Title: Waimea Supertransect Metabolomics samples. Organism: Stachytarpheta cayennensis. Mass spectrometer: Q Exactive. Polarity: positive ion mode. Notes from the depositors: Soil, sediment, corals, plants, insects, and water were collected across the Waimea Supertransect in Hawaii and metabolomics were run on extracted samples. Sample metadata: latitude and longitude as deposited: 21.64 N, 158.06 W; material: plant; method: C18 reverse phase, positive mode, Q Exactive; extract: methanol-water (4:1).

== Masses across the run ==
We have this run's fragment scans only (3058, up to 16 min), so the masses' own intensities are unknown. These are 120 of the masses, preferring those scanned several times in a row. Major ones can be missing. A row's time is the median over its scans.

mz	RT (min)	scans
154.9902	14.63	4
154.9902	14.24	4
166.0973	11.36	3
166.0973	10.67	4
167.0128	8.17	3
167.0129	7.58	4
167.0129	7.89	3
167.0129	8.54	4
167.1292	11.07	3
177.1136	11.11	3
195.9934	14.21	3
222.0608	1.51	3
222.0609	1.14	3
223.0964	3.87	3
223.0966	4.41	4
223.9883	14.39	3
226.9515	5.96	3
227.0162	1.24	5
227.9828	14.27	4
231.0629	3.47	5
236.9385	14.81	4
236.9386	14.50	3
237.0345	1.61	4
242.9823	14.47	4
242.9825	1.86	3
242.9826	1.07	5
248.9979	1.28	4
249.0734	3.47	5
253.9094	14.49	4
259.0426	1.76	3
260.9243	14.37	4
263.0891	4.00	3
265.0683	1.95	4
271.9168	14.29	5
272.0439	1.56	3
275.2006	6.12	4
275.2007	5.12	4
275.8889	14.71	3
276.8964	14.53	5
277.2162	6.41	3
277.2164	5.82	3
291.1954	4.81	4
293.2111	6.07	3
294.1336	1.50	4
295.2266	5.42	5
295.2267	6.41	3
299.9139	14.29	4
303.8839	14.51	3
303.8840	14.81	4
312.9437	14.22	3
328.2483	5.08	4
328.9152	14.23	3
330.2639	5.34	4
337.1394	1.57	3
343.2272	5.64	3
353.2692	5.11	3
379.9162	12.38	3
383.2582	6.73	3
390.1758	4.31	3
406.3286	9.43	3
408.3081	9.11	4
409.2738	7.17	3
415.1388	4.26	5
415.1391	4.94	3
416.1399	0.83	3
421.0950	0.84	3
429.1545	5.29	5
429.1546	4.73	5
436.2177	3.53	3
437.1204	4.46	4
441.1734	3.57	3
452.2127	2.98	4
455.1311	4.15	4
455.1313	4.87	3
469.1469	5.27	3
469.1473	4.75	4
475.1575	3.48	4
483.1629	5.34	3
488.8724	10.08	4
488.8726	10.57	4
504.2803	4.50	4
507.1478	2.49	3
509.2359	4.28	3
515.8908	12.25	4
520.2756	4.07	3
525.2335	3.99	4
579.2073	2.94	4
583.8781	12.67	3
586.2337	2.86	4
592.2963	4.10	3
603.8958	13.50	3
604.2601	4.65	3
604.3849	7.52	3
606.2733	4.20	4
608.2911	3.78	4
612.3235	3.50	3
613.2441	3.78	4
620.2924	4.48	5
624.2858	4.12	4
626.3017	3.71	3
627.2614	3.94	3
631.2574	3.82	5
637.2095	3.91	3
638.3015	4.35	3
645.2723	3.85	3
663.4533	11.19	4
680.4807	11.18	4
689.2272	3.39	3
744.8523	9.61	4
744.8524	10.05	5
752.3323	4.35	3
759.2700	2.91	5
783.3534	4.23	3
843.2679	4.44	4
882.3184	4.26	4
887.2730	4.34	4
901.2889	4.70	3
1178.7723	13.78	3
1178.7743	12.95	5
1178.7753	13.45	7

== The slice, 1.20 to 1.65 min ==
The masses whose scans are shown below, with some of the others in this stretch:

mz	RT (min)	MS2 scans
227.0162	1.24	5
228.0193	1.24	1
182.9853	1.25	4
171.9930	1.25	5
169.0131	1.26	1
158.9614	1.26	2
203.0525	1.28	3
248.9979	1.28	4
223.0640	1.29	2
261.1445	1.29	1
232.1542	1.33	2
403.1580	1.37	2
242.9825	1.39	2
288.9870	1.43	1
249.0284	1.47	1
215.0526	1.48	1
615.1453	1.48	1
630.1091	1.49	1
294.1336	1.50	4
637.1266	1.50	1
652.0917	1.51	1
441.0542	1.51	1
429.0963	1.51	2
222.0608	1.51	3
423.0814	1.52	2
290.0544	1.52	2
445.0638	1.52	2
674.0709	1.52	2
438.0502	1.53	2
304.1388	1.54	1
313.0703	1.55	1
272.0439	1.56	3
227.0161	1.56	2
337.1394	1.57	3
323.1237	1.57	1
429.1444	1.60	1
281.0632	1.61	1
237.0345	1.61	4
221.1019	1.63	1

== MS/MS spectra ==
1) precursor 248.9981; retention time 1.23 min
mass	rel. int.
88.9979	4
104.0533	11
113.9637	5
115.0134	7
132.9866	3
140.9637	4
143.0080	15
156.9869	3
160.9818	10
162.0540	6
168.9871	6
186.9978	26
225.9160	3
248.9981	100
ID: Reads as inorganic or metal-containing ion. A better scan would help confirm this. (p = 0.78)

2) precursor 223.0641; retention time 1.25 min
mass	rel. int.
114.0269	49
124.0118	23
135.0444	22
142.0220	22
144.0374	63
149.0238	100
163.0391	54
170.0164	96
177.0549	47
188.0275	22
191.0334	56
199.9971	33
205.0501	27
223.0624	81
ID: Composition C7H12NO7+; not identified further. The selected precursor is its M+1 isotope peak.

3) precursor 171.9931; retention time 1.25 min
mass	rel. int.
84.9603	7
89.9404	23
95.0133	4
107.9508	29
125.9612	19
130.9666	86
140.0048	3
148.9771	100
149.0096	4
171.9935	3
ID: Reads as inorganic or metal-containing ion. (p = 0.80)

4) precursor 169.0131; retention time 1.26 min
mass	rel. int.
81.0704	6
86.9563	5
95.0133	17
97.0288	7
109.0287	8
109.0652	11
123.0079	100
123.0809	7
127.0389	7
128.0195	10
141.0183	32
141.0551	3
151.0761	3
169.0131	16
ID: Composition C7H5O5+; not identified further. May be an in-source fragment. (p = 0.97).
Fragment ions:
  169.0131 = precursor
  141.0183 = C6H5O4+
  97.0288 = C5H5O2+
  95.0133 = C5H3O2+

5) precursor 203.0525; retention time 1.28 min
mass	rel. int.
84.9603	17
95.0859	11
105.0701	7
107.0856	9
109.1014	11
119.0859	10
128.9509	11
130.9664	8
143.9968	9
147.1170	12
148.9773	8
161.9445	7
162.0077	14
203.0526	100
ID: Small ions: 105.0701 C8H9+. Formula: undetermined. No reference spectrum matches.

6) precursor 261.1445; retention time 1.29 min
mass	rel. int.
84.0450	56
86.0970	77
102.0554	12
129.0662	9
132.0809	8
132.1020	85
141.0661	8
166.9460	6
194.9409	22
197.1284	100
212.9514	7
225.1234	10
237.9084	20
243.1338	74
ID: Likely formula C11H20N2O5 ([M+H]+, ion C11H21N2O5+). (p = 0.95). Likely class: Carboxylic acids and derivatives.
Fragment ions:
  243.1338 = C11H19N2O4+
  225.1234 = C11H17N2O3+
  197.1284 = C10H17N2O2+
  141.0661 = C6H9N2O2+
  132.1020 = C6H14NO2+
  132.0809 = C9H10N+
  129.0662 = C5H9N2O2+
  102.0554 = C4H8NO2+
  86.0970 = C5H12N+
  84.0450 = C4H6NO+
Structure candidates for C11H20N2O5 [M+H]+, most likely first:
  Glu-Leu, CC(C)CC(NC(=O)C(N)CCC(=O)O)C(=O)O: 50%
  glutamylisoleucine, CCC(C)C(NC(=O)C(N)CCC(=O)O)C(=O)O: 4%
  something else: 46%

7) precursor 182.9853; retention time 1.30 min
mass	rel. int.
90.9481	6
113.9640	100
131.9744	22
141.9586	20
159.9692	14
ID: Reads as inorganic or metal-containing ion. (p = 0.80)

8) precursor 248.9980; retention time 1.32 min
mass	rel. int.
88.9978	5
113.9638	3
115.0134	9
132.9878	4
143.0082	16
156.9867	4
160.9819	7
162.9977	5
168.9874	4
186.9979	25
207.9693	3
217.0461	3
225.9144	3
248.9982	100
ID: Reads as inorganic or metal-containing ion. A better scan would help confirm this. (p = 0.78)

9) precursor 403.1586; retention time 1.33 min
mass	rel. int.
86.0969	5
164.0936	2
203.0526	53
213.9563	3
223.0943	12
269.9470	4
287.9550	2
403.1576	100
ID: Best ion formula, uncertain: C16H28NaO10+. A better scan would help confirm this. (p = 0.80).
Fragment ions:
  403.1576 = precursor
  223.0943 = C10H16NaO4+
  203.0526 = C6H12NaO6+

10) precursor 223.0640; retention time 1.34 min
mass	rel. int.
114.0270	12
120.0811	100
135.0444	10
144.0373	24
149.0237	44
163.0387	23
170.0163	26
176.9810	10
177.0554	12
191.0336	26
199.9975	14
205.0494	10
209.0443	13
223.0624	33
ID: Best ion formula, uncertain: C7H12NO7+. The selected precursor is its M+1 isotope peak.

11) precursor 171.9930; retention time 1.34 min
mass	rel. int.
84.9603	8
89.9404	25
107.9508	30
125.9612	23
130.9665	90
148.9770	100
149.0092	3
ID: Reads as inorganic or metal-containing ion. (p = 0.80)

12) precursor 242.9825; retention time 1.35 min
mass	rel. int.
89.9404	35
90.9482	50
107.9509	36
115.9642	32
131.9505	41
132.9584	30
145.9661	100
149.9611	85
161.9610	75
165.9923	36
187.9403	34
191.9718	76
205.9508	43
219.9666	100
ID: Reads as inorganic or metal-containing ion. (p = 0.80)

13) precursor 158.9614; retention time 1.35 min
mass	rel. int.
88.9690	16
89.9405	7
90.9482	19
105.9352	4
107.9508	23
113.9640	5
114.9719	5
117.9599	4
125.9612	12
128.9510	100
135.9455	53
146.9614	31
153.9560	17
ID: Reads as salt cluster ion. (p = 0.80)

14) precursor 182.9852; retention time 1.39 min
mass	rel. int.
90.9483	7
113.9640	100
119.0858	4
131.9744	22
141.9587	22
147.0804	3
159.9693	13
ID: Reads as inorganic or metal-containing ion. A better scan would help confirm this. (p = 0.78)

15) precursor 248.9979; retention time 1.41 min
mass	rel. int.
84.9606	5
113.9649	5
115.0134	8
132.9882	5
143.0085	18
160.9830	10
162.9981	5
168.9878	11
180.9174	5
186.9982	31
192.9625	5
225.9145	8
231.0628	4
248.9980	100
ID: Reads as inorganic or metal-containing ion. A better scan would help confirm this. (p = 0.78)

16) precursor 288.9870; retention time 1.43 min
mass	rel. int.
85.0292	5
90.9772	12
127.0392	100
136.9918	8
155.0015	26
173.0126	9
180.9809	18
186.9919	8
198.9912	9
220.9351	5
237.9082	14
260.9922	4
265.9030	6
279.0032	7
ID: Small ions: 85.0292 C4H5O2+. Formula: undetermined. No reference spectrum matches.

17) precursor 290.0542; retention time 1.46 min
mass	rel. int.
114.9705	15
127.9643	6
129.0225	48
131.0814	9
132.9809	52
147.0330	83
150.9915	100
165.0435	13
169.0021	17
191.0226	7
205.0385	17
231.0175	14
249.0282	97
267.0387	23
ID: Probably not a sample metabolite as such: calcium adduct ion, CaC9H16NO7+. (p = 0.82)

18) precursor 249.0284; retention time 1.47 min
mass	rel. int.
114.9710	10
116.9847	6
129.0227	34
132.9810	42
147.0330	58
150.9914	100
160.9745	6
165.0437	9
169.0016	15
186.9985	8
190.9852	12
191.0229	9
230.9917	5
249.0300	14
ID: Probably not a sample metabolite as such: calcium adduct ion, CaC7H13O7+. (p = 0.90)

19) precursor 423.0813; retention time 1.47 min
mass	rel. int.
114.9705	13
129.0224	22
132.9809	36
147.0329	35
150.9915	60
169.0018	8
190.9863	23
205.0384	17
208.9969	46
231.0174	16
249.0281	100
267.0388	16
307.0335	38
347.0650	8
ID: Probably not a sample metabolite as such: calcium adduct ion, CaC14H23O12+. (p = 0.91)

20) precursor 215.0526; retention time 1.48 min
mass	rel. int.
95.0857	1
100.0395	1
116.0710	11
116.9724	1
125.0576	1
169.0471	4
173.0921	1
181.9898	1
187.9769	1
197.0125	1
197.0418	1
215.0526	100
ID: Best ion formula, uncertain: C7H12NaO6+. The call may need more than this one scan.

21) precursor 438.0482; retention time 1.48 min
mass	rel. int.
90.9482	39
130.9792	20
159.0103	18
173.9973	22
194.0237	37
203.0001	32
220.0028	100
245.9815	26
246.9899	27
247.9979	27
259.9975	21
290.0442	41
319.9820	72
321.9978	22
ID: Formula: undetermined. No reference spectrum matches.

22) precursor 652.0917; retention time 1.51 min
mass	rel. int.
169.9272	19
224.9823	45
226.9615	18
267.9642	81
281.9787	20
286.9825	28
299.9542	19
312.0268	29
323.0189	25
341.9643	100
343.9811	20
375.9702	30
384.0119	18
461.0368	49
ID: Reads as inorganic or metal-containing ion. (p = 0.80)

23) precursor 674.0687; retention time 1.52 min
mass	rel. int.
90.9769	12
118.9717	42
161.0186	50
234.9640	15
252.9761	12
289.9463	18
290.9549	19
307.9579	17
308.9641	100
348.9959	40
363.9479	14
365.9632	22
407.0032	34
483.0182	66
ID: Reads as inorganic or metal-containing ion. (p = 0.80)

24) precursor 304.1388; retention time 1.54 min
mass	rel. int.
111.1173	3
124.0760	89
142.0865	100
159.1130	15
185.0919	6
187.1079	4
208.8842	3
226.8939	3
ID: Likely formula C13H21NO7 ([M+H]+, ion C13H22NO7+). (p = 0.73).
Fragment ions:
  142.0865 = C7H12NO2+
  124.0760 = C7H10NO+

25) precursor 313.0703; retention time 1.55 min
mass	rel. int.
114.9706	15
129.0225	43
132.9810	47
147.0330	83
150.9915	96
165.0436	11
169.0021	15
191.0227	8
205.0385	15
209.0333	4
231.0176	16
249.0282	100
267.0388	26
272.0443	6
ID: Probably not a sample metabolite as such: calcium adduct ion, CaC11H17N2O6+. (p = 0.66)

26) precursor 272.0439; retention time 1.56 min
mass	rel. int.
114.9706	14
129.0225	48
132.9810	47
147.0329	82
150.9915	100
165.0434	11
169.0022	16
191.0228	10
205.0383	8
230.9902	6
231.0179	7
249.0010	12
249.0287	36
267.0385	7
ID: Probably not a sample metabolite as such: calcium adduct ion, CaC9H14NO6+. (p = 0.72)

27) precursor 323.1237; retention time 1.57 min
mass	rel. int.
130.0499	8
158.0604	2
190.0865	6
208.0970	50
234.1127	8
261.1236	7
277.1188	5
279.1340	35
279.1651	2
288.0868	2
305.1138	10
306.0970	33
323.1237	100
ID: Likely formula C15H18N2O6 ([M+H]+, ion C15H19N2O6+). (p = 0.72). Likely class: Carboxylic acids and derivatives.
Fragment ions:
  323.1237 = precursor
  306.0970 = C15H16NO6+
  305.1138 = C15H17N2O5+
  279.1340 = C14H19N2O4+
  277.1188 = C14H17N2O4+
  261.1236 = C14H17N2O3+
  234.1127 = C13H16NO3+
  208.0970 = C11H14NO3+
  190.0865 = C11H12NO2+
  158.0604 = C10H8NO+
  130.0499 = C5H8NO3+

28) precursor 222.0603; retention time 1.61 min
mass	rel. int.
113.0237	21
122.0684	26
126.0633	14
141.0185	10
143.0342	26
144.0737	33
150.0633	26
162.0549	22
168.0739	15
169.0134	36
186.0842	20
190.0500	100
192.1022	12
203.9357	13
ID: Composition C7H12NO7+; not identified further. A better scan would help confirm this. Some main peaks are unassigned, so the spectrum may be mixed.

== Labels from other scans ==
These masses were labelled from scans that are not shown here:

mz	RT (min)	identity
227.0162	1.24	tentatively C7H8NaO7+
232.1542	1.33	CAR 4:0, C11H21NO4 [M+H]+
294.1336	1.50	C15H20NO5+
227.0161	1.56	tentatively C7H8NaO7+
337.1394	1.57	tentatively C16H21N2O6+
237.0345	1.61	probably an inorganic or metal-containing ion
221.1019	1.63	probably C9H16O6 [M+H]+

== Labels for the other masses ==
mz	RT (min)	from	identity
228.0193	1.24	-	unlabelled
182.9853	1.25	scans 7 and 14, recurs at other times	probably an inorganic or metal-containing ion (perhaps background, or a peak's tail)
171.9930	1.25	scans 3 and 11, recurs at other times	probably an inorganic or metal-containing ion (perhaps background, or a peak's tail)
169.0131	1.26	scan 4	probably C7H5O5+
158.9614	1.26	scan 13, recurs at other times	probably a salt cluster ion (perhaps background, or a peak's tail)
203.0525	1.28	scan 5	unlabelled
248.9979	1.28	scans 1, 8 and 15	probably an inorganic or metal-containing ion
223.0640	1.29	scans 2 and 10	perhaps an isotope peak of C7H12NO7+
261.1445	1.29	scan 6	probably C11H20N2O5 [M+H]+
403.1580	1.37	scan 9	tentatively C16H28NaO10+
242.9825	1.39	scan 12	probably an inorganic or metal-containing ion
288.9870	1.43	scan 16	unlabelled
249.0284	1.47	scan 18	probably a calcium adduct ion
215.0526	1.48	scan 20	tentatively C7H12NaO6+
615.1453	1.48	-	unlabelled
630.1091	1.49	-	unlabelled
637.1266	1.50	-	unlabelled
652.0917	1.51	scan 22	probably an inorganic or metal-containing ion
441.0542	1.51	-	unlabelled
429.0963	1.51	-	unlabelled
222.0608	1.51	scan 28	probably C7H12NO7+ (the spectrum may be mixed)
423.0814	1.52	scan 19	probably a calcium adduct ion
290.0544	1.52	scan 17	probably a calcium adduct ion
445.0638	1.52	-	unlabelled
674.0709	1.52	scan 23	probably an inorganic or metal-containing ion
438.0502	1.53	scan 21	unlabelled
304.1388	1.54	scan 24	probably C13H21NO7 [M+H]+
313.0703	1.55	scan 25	probably a calcium adduct ion
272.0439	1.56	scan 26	probably a calcium adduct ion
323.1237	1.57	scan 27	probably C15H18N2O6 [M+H]+
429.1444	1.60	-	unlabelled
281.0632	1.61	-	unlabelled